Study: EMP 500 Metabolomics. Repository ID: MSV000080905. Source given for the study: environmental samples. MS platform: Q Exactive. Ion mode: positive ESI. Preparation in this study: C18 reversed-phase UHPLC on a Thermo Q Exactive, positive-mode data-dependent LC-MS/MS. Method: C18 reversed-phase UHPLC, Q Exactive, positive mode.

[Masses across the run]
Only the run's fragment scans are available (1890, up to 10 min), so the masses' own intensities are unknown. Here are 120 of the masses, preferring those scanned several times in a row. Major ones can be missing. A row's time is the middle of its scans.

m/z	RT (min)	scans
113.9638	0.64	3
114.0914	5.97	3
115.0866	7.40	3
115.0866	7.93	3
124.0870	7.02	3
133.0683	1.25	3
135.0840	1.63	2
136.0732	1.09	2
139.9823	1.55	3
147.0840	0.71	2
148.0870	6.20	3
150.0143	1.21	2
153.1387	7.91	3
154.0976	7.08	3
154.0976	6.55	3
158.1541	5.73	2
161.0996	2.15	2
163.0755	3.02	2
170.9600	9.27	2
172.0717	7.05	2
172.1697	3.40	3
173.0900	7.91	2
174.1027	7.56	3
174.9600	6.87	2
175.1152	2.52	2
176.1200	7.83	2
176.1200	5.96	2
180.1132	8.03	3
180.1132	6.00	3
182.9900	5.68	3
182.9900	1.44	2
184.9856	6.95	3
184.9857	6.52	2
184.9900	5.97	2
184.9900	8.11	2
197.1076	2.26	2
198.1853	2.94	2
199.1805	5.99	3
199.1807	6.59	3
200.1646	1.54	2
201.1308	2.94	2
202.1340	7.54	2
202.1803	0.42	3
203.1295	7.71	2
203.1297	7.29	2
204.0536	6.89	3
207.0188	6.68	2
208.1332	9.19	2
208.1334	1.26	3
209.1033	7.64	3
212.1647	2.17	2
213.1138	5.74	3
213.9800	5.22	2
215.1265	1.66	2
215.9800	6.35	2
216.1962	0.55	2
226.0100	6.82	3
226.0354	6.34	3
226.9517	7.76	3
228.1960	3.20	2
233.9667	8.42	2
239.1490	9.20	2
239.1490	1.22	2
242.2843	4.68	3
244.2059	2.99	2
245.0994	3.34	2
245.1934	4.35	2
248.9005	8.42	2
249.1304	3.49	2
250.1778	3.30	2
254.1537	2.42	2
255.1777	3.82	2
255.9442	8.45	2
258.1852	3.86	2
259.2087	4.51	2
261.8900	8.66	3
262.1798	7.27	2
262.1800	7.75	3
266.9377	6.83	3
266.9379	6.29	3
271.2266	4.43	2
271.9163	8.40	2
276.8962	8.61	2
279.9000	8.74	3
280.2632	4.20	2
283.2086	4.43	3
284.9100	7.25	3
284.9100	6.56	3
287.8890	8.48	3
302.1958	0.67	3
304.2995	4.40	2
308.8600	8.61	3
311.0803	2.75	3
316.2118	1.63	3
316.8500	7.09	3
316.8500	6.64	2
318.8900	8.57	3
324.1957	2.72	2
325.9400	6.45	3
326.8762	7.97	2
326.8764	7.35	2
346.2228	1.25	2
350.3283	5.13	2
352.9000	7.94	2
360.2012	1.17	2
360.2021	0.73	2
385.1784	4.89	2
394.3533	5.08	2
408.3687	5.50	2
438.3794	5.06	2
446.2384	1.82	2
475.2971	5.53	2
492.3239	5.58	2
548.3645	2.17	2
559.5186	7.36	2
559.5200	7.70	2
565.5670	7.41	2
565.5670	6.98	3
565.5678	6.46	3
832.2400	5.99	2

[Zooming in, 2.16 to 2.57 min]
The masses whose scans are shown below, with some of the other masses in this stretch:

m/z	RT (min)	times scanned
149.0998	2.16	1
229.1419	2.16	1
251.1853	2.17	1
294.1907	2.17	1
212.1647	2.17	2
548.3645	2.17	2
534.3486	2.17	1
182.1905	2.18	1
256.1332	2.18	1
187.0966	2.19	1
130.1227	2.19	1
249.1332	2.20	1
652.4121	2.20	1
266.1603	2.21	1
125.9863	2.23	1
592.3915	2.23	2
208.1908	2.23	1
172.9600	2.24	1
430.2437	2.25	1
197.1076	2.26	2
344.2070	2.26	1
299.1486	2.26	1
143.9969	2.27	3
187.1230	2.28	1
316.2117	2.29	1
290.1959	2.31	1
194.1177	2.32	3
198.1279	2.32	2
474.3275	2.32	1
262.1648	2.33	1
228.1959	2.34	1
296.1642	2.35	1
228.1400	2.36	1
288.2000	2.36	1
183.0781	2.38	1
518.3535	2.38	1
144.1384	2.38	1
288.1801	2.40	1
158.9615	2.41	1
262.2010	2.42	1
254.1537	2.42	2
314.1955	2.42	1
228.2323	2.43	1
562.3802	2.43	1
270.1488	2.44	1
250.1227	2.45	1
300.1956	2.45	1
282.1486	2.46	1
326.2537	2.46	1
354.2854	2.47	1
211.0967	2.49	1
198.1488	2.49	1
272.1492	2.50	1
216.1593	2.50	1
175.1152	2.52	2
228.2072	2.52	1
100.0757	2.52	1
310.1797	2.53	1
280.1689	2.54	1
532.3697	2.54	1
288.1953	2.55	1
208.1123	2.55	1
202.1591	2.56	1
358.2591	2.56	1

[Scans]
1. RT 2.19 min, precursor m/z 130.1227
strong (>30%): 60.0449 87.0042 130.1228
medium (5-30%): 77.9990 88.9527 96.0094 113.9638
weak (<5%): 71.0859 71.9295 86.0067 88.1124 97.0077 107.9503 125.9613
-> Best ion formula, uncertain: C7H16NO+. Much of the strong signal is not assigned to this ion.

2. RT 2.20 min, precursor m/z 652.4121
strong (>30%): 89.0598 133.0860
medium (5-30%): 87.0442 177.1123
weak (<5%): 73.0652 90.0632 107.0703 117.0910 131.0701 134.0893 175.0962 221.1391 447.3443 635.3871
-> Tentative: HO-PEG14-OH (C28H58O15, [M+NH4]+), OCCOCCOCCOCCOCCOCCOCCOCCOCCOCCOCCOCCOCCOCCO, or a close isomer.
Fragment ions:
  m/z 635.3871 C28H59O15+ (loss of NH3)
  m/z 221.1391 C10H21O5+
  m/z 177.1123 C8H17O4+
  m/z 175.0962 C8H15O4+
  m/z 133.0860 C6H13O3+
  m/z 131.0701 C6H11O3+
  m/z 117.0910 C6H13O2+
  m/z 89.0598 C4H9O2+
  m/z 87.0442 C4H7O2+
  m/z 73.0652 C4H9O+

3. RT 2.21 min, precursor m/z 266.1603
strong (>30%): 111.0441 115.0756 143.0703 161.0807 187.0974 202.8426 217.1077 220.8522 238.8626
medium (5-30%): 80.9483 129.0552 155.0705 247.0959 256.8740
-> Formula candidates: C11H24NO6+ 0.25.

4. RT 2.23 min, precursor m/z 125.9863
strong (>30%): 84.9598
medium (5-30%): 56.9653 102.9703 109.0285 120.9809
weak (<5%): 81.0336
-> Likely calcium adduct ion: CaC3H4NO2+. Estimated probability 0.65.

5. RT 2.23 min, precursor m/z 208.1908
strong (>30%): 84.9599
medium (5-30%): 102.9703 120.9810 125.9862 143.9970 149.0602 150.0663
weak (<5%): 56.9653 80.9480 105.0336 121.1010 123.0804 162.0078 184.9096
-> Best ion formula, uncertain: C10H26NO3+. The call may need more than this one scan. Much of the strong signal is not assigned to this ion.

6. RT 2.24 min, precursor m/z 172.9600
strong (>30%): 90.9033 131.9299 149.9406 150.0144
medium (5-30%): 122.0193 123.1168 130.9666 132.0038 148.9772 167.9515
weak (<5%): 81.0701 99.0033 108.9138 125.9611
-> Reads as inorganic or metal-containing ion. Estimated probability 0.80.

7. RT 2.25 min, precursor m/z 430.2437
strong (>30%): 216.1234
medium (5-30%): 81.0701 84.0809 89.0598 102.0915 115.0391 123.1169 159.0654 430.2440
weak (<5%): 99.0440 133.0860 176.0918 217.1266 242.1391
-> Likely COC(=O)CCC(=O)OCCN1C(C)(C)CC(OC(=O)CCC(=O)OC)CC1(C)C (C21H35NO8, [M+H]+). Estimated probability 0.78. Class: Carboxylic acids and derivatives.
Possible structures for C21H35NO8 [M+H]+ (probability):
  COC(=O)CCC(=O)OCCN1C(C)(C)CC(OC(=O)CCC(=O)OC)CC1(C)C, p=0.78
  other, p=0.22
Fragment ions:
  m/z 430.2440 C21H36NO8+ precursor
  m/z 216.1234 C10H18NO4+
  m/z 176.0918 C7H14NO4+
  m/z 159.0654 C7H11O4+ (piece *CCOC(=O)CCC(=O)OC)
  m/z 123.1169 C9H15+
  m/z 115.0391 C5H7O3+ (piece *C(=O)CCC(=O)OC)
  m/z 102.0915 C5H12NO+
  m/z 99.0440 C5H7O2+
  m/z 89.0598 C4H9O2+ (piece *CCC(=O)OC)
  m/z 84.0809 C5H10N+ tetrahydropyridinium (piperidine type)
  m/z 81.0701 C6H9+

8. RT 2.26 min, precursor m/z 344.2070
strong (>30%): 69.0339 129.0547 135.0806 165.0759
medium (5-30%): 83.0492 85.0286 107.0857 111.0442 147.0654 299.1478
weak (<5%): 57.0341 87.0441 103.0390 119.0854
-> Best ion formula, uncertain: C17H30NO6+. Estimated probability 0.64.
Fragment ions:
  m/z 299.1478 C15H23O6+ (loss of C2H7N)
  m/z 165.0759 C6H13O5+
  m/z 147.0654 C6H11O4+
  m/z 135.0806 C9H11O+
  m/z 129.0547 C6H9O3+
  m/z 111.0442 C6H7O2+
  m/z 107.0857 C8H11+
  m/z 85.0286 C4H5O2+
  m/z 83.0492 C5H7O+
  m/z 69.0339 C4H5O+

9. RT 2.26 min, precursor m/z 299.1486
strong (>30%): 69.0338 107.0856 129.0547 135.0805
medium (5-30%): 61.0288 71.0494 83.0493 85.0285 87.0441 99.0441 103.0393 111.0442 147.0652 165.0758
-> C15H23O6+; most likely C15H22O6 as [M+H]+. No structure assigned. Estimated probability 0.98.
Possible structures for C15H22O6 [M+H]+ (probability):
  Cc1ccc(C2OCC(O)C(C(O)C(O)CO)O2)cc1C, p=0.14
  Cc1ccc(C2OC(CO)C(O)C(C(O)CO)O2)cc1C, p=0.11
  Cc1ccc(C2OCC(O)C(C(O)C(O)CO)O2)c(C)c1, p=0.05
  other, p=0.70
Fragment ions:
  m/z 165.0758 C6H13O5+
  m/z 147.0652 C6H11O4+
  m/z 135.0805 C9H11O+
  m/z 129.0547 C6H9O3+
  m/z 111.0442 C6H7O2+
  m/z 107.0856 C8H11+
  m/z 103.0393 C4H7O3+
  m/z 99.0441 C5H7O2+
  m/z 87.0441 C4H7O2+
  m/z 85.0285 C4H5O2+
  m/z 83.0493 C5H7O+
  m/z 71.0494 C4H7O+
  m/z 69.0338 C4H5O+
  m/z 61.0288 C2H5O2+

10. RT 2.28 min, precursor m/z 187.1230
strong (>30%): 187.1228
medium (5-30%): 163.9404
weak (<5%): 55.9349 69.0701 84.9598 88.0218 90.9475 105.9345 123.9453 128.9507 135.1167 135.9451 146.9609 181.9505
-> No confident match or formula.

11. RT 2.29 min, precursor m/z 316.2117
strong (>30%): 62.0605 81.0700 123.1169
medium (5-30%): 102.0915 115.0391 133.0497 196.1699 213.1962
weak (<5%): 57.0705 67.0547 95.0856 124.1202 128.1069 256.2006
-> C16H30NO5+; most likely C16H29NO5 as [M+H]+. No structure assigned. Estimated probability 0.89. Class: Fatty Acyls.
Possible structures for C16H29NO5 [M+H]+ (probability):
  COC(=O)CCC(=O)OC1CC(C)(C)N(CCO)C(C)(C)C1 (in silico), p=0.16
  COC(=O)CCC(=O)OCCN1C(C)(C)CC(O)CC1(C)C, p=0.06
  other, p=0.78
Fragment ions:
  m/z 196.1699 C12H22NO+
  m/z 133.0497 C5H9O4+
  m/z 123.1169 C9H15+
  m/z 115.0391 C5H7O3+
  m/z 102.0915 C5H12NO+
  m/z 95.0856 C7H11+
  m/z 81.0700 C6H9+
  m/z 62.0605 C2H8NO+

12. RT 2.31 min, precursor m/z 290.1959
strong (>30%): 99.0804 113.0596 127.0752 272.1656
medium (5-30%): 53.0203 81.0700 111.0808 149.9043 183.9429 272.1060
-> C14H28NO5+; most likely C14H24O5 as [M+NH4]+. No structure assigned. This scan alone may not settle the call. Estimated probability 0.89.
Fragment ions:
  m/z 127.0752 C7H11O2+
  m/z 113.0596 C6H9O2+
  m/z 111.0808 C7H11O+
  m/z 99.0804 C6H11O+
  m/z 81.0700 C6H9+

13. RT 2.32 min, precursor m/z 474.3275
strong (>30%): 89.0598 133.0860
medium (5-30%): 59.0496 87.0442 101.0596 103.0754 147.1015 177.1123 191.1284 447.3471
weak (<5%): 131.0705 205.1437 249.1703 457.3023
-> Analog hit: undecaethylene glycol | OCCOCCOCCOCCOCCOCCOCCOCCOCCOCCOCCO | [M+NH4]+ | delta -46.0055 | -CH2O2. Ion C21H48NO10+, neutral C21H44O10. The scaffold is a hypothesis.
Fragment ions:
  m/z 457.3023 C21H45O10+ (loss of NH3)
  m/z 177.1123 C8H17O4+
  m/z 133.0860 C6H13O3+
  m/z 131.0705 C6H11O3+
  m/z 89.0598 C4H9O2+
  m/z 87.0442 C4H7O2+

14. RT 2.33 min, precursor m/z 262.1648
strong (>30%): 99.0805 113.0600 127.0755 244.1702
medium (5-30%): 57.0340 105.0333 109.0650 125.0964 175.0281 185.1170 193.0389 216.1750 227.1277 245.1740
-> C12H24NO5+; most likely C12H20O5 as [M+NH4]+. No structure assigned. Estimated probability 0.91.
Fragment ions:
  m/z 227.1277 C12H19O4+ (loss of H2O + NH3)
  m/z 185.1170 C10H17O3+ (loss of C2H7NO2)
  m/z 127.0755 C7H11O2+
  m/z 125.0964 C8H13O+
  m/z 113.0600 C6H9O2+
  m/z 109.0650 C7H9O+
  m/z 105.0333 C7H5O+
  m/z 99.0805 C6H11O+
  m/z 57.0340 C3H5O+

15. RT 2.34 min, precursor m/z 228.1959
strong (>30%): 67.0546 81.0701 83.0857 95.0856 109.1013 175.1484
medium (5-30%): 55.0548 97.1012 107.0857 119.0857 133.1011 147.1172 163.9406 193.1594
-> The ion is C13H26NO2+. Estimated probability 1.00.
Fragment ions:
  m/z 193.1594 C13H21O+ (loss of H2O + NH3)
  m/z 175.1484 C13H19+ (loss of 2 H2O + NH3)
  m/z 147.1172 C11H15+
  m/z 133.1011 C10H13+
  m/z 119.0857 C9H11+
  m/z 109.1013 C8H13+
  m/z 107.0857 C8H11+
  m/z 97.1012 C7H13+
  m/z 95.0856 C7H11+
  m/z 83.0857 C6H11+
  m/z 81.0701 C6H9+
  m/z 67.0546 C5H7+
  m/z 55.0548 C4H7+

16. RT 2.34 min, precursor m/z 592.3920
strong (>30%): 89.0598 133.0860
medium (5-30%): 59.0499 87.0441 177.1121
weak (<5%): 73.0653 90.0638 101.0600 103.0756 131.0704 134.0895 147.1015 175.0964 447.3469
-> C26H58NO13+; most likely C26H54O13 as [M+NH4]+. No structure assigned. Estimated probability 0.76. Class: Organooxygen compounds.
Possible structures for C26H54O13 [M+NH4]+ (probability):
  CCOCCOCCOCCOCCOCCOCCOCCOCCOCCOCCOCCOCCO, p=0.43
  OCCOCCOCCOCCOCCOCCCCOCCOCCOCCOCCOCCOCCO, p=0.05
  other, p=0.52
Fragment ions:
  m/z 177.1121 C8H17O4+
  m/z 133.0860 C6H13O3+
  m/z 89.0598 C4H9O2+
  m/z 87.0441 C4H7O2+
  m/z 59.0499 C3H7O+

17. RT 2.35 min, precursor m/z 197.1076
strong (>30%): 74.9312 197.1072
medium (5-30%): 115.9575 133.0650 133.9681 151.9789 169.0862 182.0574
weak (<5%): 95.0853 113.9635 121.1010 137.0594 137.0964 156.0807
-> Low-mass fragments fit 156.0807 C11H10N+, 121.1010 C9H13+, 95.0853 C7H11+.

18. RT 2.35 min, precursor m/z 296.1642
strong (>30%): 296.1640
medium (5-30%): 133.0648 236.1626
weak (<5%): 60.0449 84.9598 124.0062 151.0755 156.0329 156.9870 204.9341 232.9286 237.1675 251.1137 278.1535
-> Best ion formula, uncertain: C19H22NO2+. Another ion of the same compound would help confirm this. Estimated probability 0.74.
Fragment ions:
  m/z 296.1640 C19H22NO2+ precursor
  m/z 133.0648 C9H9O+

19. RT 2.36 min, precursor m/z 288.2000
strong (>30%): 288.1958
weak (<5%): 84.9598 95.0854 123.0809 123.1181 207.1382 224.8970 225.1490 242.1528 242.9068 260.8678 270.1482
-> Low-mass fragments fit 95.0854 C7H11+.

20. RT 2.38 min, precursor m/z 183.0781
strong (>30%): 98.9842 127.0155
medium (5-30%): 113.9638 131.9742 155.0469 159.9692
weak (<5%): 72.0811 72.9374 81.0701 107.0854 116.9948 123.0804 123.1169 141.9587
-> C6H15O4P, seen as [M+H]+; assigned to Triethyl phosphate, CCOP(=O)(OCC)OCC. Estimated probability 0.97.
Possible structures for C6H15O4P [M+H]+ (probability):
  Triethyl phosphate, CCOP(=O)(OCC)OCC, p=0.97
  other, p=0.03
Fragment ions:
  m/z 155.0469 C4H12O4P+ (loss of C2H4)
  m/z 127.0155 C2H8O4P+ (loss of C4H8)
  m/z 98.9842 H4O4P+ (loss of C6H12)

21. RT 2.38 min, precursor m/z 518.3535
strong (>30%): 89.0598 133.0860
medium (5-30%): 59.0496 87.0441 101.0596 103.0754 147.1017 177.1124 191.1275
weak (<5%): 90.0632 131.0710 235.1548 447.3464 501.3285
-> C23H52NO11+; most likely C23H48O11 as [M+NH4]+. No structure assigned. Estimated probability 0.97.
Fragment ions:
  m/z 191.1275 C9H19O4+
  m/z 177.1124 C8H17O4+
  m/z 147.1017 C7H15O3+
  m/z 133.0860 C6H13O3+
  m/z 103.0754 C5H11O2+
  m/z 101.0596 C5H9O2+
  m/z 89.0598 C4H9O2+
  m/z 87.0441 C4H7O2+
  m/z 59.0496 C3H7O+

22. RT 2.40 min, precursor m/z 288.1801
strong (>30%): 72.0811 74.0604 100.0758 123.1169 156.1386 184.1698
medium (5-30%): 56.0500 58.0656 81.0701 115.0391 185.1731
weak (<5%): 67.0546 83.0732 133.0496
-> Likely COC(=O)CCC(=O)OC1CC(C)(C)N(O)C(C)(C)C1 (C14H25NO5, [M+H]+). Estimated probability 0.73.
Possible structures for C14H25NO5 [M+H]+ (probability):
  COC(=O)CCC(=O)OC1CC(C)(C)N(O)C(C)(C)C1, p=0.73
  other, p=0.27
Fragment ions:
  m/z 184.1698 C11H22NO+
  m/z 156.1386 C9H18NO+ (piece *C1CC(C)(C)N(O)C(C)(C)C1)
  m/z 133.0496 C5H9O4+ (piece *OC(=O)CCC(=O)OC)
  m/z 123.1169 C9H15+
  m/z 115.0391 C5H7O3+ (piece *C(=O)CCC(=O)OC)
  m/z 100.0758 C5H10NO+
  m/z 81.0701 C6H9+
  m/z 74.0604 C3H8NO+
  m/z 72.0811 C4H10N+
  m/z 58.0656 C3H8N+
  m/z 56.0500 C3H6N+

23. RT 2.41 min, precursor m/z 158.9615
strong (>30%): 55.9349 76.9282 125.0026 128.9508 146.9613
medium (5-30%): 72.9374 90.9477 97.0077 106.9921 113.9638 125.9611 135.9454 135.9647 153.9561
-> Reads as salt cluster ion. Estimated probability 0.80.

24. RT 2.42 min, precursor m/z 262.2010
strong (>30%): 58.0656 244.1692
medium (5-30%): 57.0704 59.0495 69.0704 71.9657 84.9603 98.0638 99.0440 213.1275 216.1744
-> Best ion formula, uncertain: C13H28NO4+. Another ion of the same compound would help confirm this.

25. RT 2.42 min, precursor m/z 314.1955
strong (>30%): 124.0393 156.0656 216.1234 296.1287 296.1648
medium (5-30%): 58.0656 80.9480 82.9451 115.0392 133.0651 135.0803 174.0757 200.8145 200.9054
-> Best ion formula, uncertain: C16H28NO5+. This scan alone may not settle the call. Estimated probability 0.73.
Fragment ions:
  m/z 216.1234 C10H18NO4+ (loss of C6H10O)
  m/z 174.0757 C7H12NO4+
  m/z 156.0656 C7H10NO3+
  m/z 135.0803 C9H11O+
  m/z 133.0651 C9H9O+
  m/z 124.0393 C6H6NO2+
  m/z 115.0392 C5H7O3+
  m/z 58.0656 C3H8N+

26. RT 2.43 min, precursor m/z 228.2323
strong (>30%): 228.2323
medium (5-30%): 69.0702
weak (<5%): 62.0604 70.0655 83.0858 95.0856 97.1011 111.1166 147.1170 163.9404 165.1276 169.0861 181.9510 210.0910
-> C14H30NO+; most likely C14H29NO as [M+H]+. No structure assigned. Estimated probability 0.90.
Possible structures for C14H29NO [M+H]+ (probability):
  Tetradecanamide, CCCCCCCCCCCCCC(N)=O, p=0.25
  other, p=0.75
Fragment ions:
  m/z 228.2323 C14H30NO+ precursor
  m/z 111.1166 C8H15+
  m/z 97.1011 C7H13+
  m/z 95.0856 C7H11+
  m/z 83.0858 C6H11+
  m/z 70.0655 C4H8N+
  m/z 69.0702 C5H9+
  m/z 62.0604 C2H8NO+

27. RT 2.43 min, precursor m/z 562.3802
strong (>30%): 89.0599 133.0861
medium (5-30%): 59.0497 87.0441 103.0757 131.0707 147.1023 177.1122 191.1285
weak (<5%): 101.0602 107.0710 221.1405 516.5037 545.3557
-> C25H56NO12+; most likely C25H52O12 as [M+NH4]+. No structure assigned. Estimated probability 0.99. Class: Organooxygen compounds.
Possible structures for C25H52O12 [M+NH4]+ (probability):
  CC(C)OCCOCCOCCOCCOCCOCCOCCOCCOCCOCCOCCO, p=0.06
  CCOCCOCCOCCOCCOCCOCCOCCOCCOCCOCCOCCOC, p=0.05
  CC(COCCOCCOCCOCCOCCO)OCC(C)OCC(C)OCCOCCOCCO (in silico), p=0.04
  other, p=0.85
Fragment ions:
  m/z 191.1285 C9H19O4+
  m/z 177.1122 C8H17O4+
  m/z 147.1023 C7H15O3+
  m/z 133.0861 C6H13O3+
  m/z 131.0707 C6H11O3+
  m/z 103.0757 C5H11O2+
  m/z 89.0599 C4H9O2+
  m/z 87.0441 C4H7O2+
  m/z 59.0497 C3H7O+

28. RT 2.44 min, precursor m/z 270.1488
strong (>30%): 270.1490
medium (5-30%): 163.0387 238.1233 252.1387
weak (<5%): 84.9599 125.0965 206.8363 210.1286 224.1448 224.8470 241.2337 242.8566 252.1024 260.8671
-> The ion is C17H20NO2+. Estimated probability 0.97.
Fragment ions:
  m/z 270.1490 C17H20NO2+ precursor
  m/z 252.1387 C17H18NO+ (loss of H2O)
  m/z 238.1233 C16H16NO+ (loss of CH4O)
  m/z 224.1448 C16H18N+ (loss of CH2O2)
  m/z 210.1286 C15H16N+ (loss of C2H4O2)
  m/z 125.0965 C8H13O+

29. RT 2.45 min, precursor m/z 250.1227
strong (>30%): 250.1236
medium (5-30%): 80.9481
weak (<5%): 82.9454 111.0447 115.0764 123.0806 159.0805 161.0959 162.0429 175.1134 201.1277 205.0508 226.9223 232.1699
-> Best ion formula, uncertain: C17H16NO+. Another ion of the same compound would help confirm this.

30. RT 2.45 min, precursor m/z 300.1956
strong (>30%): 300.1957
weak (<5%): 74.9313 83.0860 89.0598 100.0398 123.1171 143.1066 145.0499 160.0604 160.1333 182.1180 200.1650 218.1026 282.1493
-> Best ion formula, uncertain: C19H26NO2+. This scan alone may not settle the call.

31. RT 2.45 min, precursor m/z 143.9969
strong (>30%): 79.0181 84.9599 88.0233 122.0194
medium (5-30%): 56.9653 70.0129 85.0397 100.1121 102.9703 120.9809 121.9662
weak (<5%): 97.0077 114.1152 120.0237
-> Low-mass fragments fit 79.0181 C5H3O+.

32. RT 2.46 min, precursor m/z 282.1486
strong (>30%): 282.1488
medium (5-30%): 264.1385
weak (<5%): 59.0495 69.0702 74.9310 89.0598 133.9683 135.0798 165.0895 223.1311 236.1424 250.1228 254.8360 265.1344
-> Best ion formula, uncertain: C18H20NO2+. Estimated probability 0.66.
Fragment ions:
  m/z 282.1488 C18H20NO2+ precursor
  m/z 264.1385 C18H18NO+ (loss of H2O)
  m/z 250.1228 C17H16NO+ (loss of CH4O)
  m/z 236.1424 C17H18N+ (loss of CH2O2)
  m/z 135.0798 C9H11O+
  m/z 69.0702 C5H9+
  m/z 59.0495 C3H7O+

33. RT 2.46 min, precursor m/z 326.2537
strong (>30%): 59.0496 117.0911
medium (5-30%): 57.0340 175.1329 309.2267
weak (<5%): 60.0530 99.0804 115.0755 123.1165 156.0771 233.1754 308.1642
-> Likely PPG (5), CC(O)COC(C)COC(C)COC(C)COC(C)CO (C15H32O6, [M+NH4]+). Estimated probability 0.71.
Possible structures for C15H32O6 [M+NH4]+ (probability):
  PPG (5), CC(O)COC(C)COC(C)COC(C)COC(C)CO, p=0.71
  OCCCOCCCOCCCOCCCOCCCO, p=0.09
  CC(O)COCC(C)OC(C)COCC(C)OC(C)CO, p=0.03
  other, p=0.17
Fragment ions:
  m/z 309.2267 C15H33O6+ (loss of NH3)
  m/z 175.1329 C9H19O3+
  m/z 117.0911 C6H13O2+
  m/z 59.0496 C3H7O+
  m/z 57.0340 C3H5O+

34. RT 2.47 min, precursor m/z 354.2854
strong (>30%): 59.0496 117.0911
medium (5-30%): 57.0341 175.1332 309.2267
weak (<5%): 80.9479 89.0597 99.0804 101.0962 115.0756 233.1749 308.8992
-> C17H40NO6+; most likely C17H36O6 as [M+NH4]+. No structure assigned. Estimated probability 0.97.
Possible structures for C17H36O6 [M+NH4]+ (probability):
  CCOCC(C)OCC(C)OCC(C)OCC(C)OCC(C)O, p=0.46
  CCOC(C)COC(C)COC(C)COC(C)COC(C)CO, p=0.29
  other, p=0.25
Fragment ions:
  m/z 309.2267 C15H33O6+ (loss of C2H7N)
  m/z 175.1332 C9H19O3+
  m/z 117.0911 C6H13O2+
  m/z 115.0756 C6H11O2+
  m/z 59.0496 C3H7O+
  m/z 57.0341 C3H5O+

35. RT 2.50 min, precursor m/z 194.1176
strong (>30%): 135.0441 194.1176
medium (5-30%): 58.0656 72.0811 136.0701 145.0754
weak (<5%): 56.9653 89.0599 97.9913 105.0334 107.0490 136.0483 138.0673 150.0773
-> C11H16NO2+; most likely C11H16NO2 as [M]+. No structure assigned. Estimated probability 0.83.
Possible structures for C11H16NO2 [M]+ (probability):
  (4-carboxyphenyl)methyl-trimethylazanium, C[N+](C)(C)Cc1ccc(C(=O)O)cc1, p=0.57
  (3-carboxyphenyl)methyl-trimethylazanium, C[N+](C)(C)Cc1cccc(C(=O)O)c1, p=0.06
  other, p=0.37
Fragment ions:
  m/z 194.1176 C11H16NO2+ precursor
  m/z 135.0441 C8H7O2+ (loss of C3H9N)
  m/z 107.0490 C7H7O+ (loss of C4H9NO)
  m/z 105.0334 C7H5O+ (loss of C4H11NO)
  m/z 72.0811 C4H10N+
  m/z 58.0656 C3H8N+

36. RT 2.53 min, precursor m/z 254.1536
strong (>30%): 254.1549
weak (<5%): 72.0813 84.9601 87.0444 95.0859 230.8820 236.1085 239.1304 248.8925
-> Best ion formula, uncertain: C17H20NO+. Estimated probability 0.51.
Fragment ions:
  m/z 254.1549 C17H20NO+ precursor
  m/z 239.1304 C16H17NO+•
  m/z 95.0859 C7H11+
  m/z 72.0813 C4H10N+

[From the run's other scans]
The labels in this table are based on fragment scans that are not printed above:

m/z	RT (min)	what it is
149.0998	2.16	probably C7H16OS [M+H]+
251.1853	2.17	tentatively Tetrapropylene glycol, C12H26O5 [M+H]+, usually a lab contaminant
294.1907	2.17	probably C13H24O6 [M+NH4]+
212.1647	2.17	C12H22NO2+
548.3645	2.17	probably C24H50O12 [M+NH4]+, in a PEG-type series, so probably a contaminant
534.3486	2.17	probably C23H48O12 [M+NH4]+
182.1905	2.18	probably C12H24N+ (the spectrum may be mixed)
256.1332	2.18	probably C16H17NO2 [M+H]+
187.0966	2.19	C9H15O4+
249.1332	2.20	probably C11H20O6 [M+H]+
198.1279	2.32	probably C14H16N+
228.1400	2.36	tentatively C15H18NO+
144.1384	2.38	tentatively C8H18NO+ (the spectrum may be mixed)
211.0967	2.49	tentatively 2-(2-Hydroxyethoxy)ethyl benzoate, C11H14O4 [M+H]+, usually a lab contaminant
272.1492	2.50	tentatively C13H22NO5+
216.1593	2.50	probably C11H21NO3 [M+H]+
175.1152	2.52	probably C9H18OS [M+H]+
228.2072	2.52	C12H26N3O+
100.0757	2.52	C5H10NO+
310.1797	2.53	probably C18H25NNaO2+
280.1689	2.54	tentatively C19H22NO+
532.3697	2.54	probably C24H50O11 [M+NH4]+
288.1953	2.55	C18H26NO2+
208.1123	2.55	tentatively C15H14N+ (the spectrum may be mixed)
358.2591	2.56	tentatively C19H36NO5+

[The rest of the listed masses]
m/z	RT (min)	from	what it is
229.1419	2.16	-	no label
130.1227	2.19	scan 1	tentatively C7H16NO+ (the spectrum may be mixed)
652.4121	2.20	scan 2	tentatively HO-PEG14-OH or an isomer, C28H58O15 [M+NH4]+, usually a lab contaminant
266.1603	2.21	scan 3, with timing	probably [M+NH4]+ of the molecule that gives 249.1332 (C11H20O6)
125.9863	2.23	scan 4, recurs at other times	probably a calcium adduct ion (perhaps background, or a peak's tail)
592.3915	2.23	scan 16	probably C26H54O13 [M+NH4]+, in a PEG-type series, so probably a contaminant
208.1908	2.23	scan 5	tentatively C10H26NO3+ (the spectrum may be mixed)
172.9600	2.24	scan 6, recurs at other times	probably an inorganic or metal-containing ion (perhaps background, or a peak's tail)
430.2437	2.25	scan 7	likely COC(=O)CCC(=O)OCCN1C(C)(C)CC(OC(=O)CCC(=O)OC)CC1(C)C, C21H35NO8 [M+H]+, usually a lab contaminant
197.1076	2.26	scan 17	no label
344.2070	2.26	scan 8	tentatively C17H30NO6+
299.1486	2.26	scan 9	probably C15H22O6 [M+H]+
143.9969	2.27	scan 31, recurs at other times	no label (perhaps background, or a peak's tail)
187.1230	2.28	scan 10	no label
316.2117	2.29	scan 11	probably C16H29NO5 [M+H]+
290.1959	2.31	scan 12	probably C14H24O5 [M+NH4]+
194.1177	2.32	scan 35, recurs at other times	probably C11H16NO2 [M]+ (perhaps background, or a peak's tail)
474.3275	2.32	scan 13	probably C21H44O10 [M+NH4]+
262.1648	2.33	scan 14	probably C12H20O5 [M+NH4]+
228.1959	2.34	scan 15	C13H26NO2+
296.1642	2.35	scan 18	tentatively C19H22NO2+
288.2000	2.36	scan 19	no label
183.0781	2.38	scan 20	Triethyl phosphate, C6H15O4P [M+H]+, usually a lab contaminant
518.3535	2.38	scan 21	probably C23H48O11 [M+NH4]+
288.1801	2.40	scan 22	likely COC(=O)CCC(=O)OC1CC(C)(C)N(O)C(C)(C)C1, C14H25NO5 [M+H]+, usually a lab contaminant
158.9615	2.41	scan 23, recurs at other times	probably a salt cluster ion (perhaps background, or a peak's tail)
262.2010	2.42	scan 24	tentatively C13H28NO4+
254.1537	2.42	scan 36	tentatively C17H20NO+
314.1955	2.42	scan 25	tentatively C16H28NO5+
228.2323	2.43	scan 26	probably C14H29NO [M+H]+
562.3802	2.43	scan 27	probably C25H52O12 [M+NH4]+
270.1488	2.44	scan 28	C17H20NO2+
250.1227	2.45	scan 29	tentatively C17H16NO+
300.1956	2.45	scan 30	tentatively C19H26NO2+
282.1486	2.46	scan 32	tentatively C18H20NO2+
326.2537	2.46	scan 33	likely PPG (5), C15H32O6 [M+NH4]+, usually a lab contaminant
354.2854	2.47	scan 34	probably C17H36O6 [M+NH4]+
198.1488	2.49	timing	probably [M+H-H2O]+ of the molecule that gives 216.1593 (C11H21NO3)
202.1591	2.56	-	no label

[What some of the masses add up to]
- At 2.20 min, 2 masses probably come from one molecule, C11H20O6: 249.1332 [M+H]+ and 266.1603 [M+NH4]+.
- At 2.50 min, 2 masses probably come from one molecule, C11H21NO3: 216.1593 [M+H]+ and 198.1488 [M+H-H2O]+.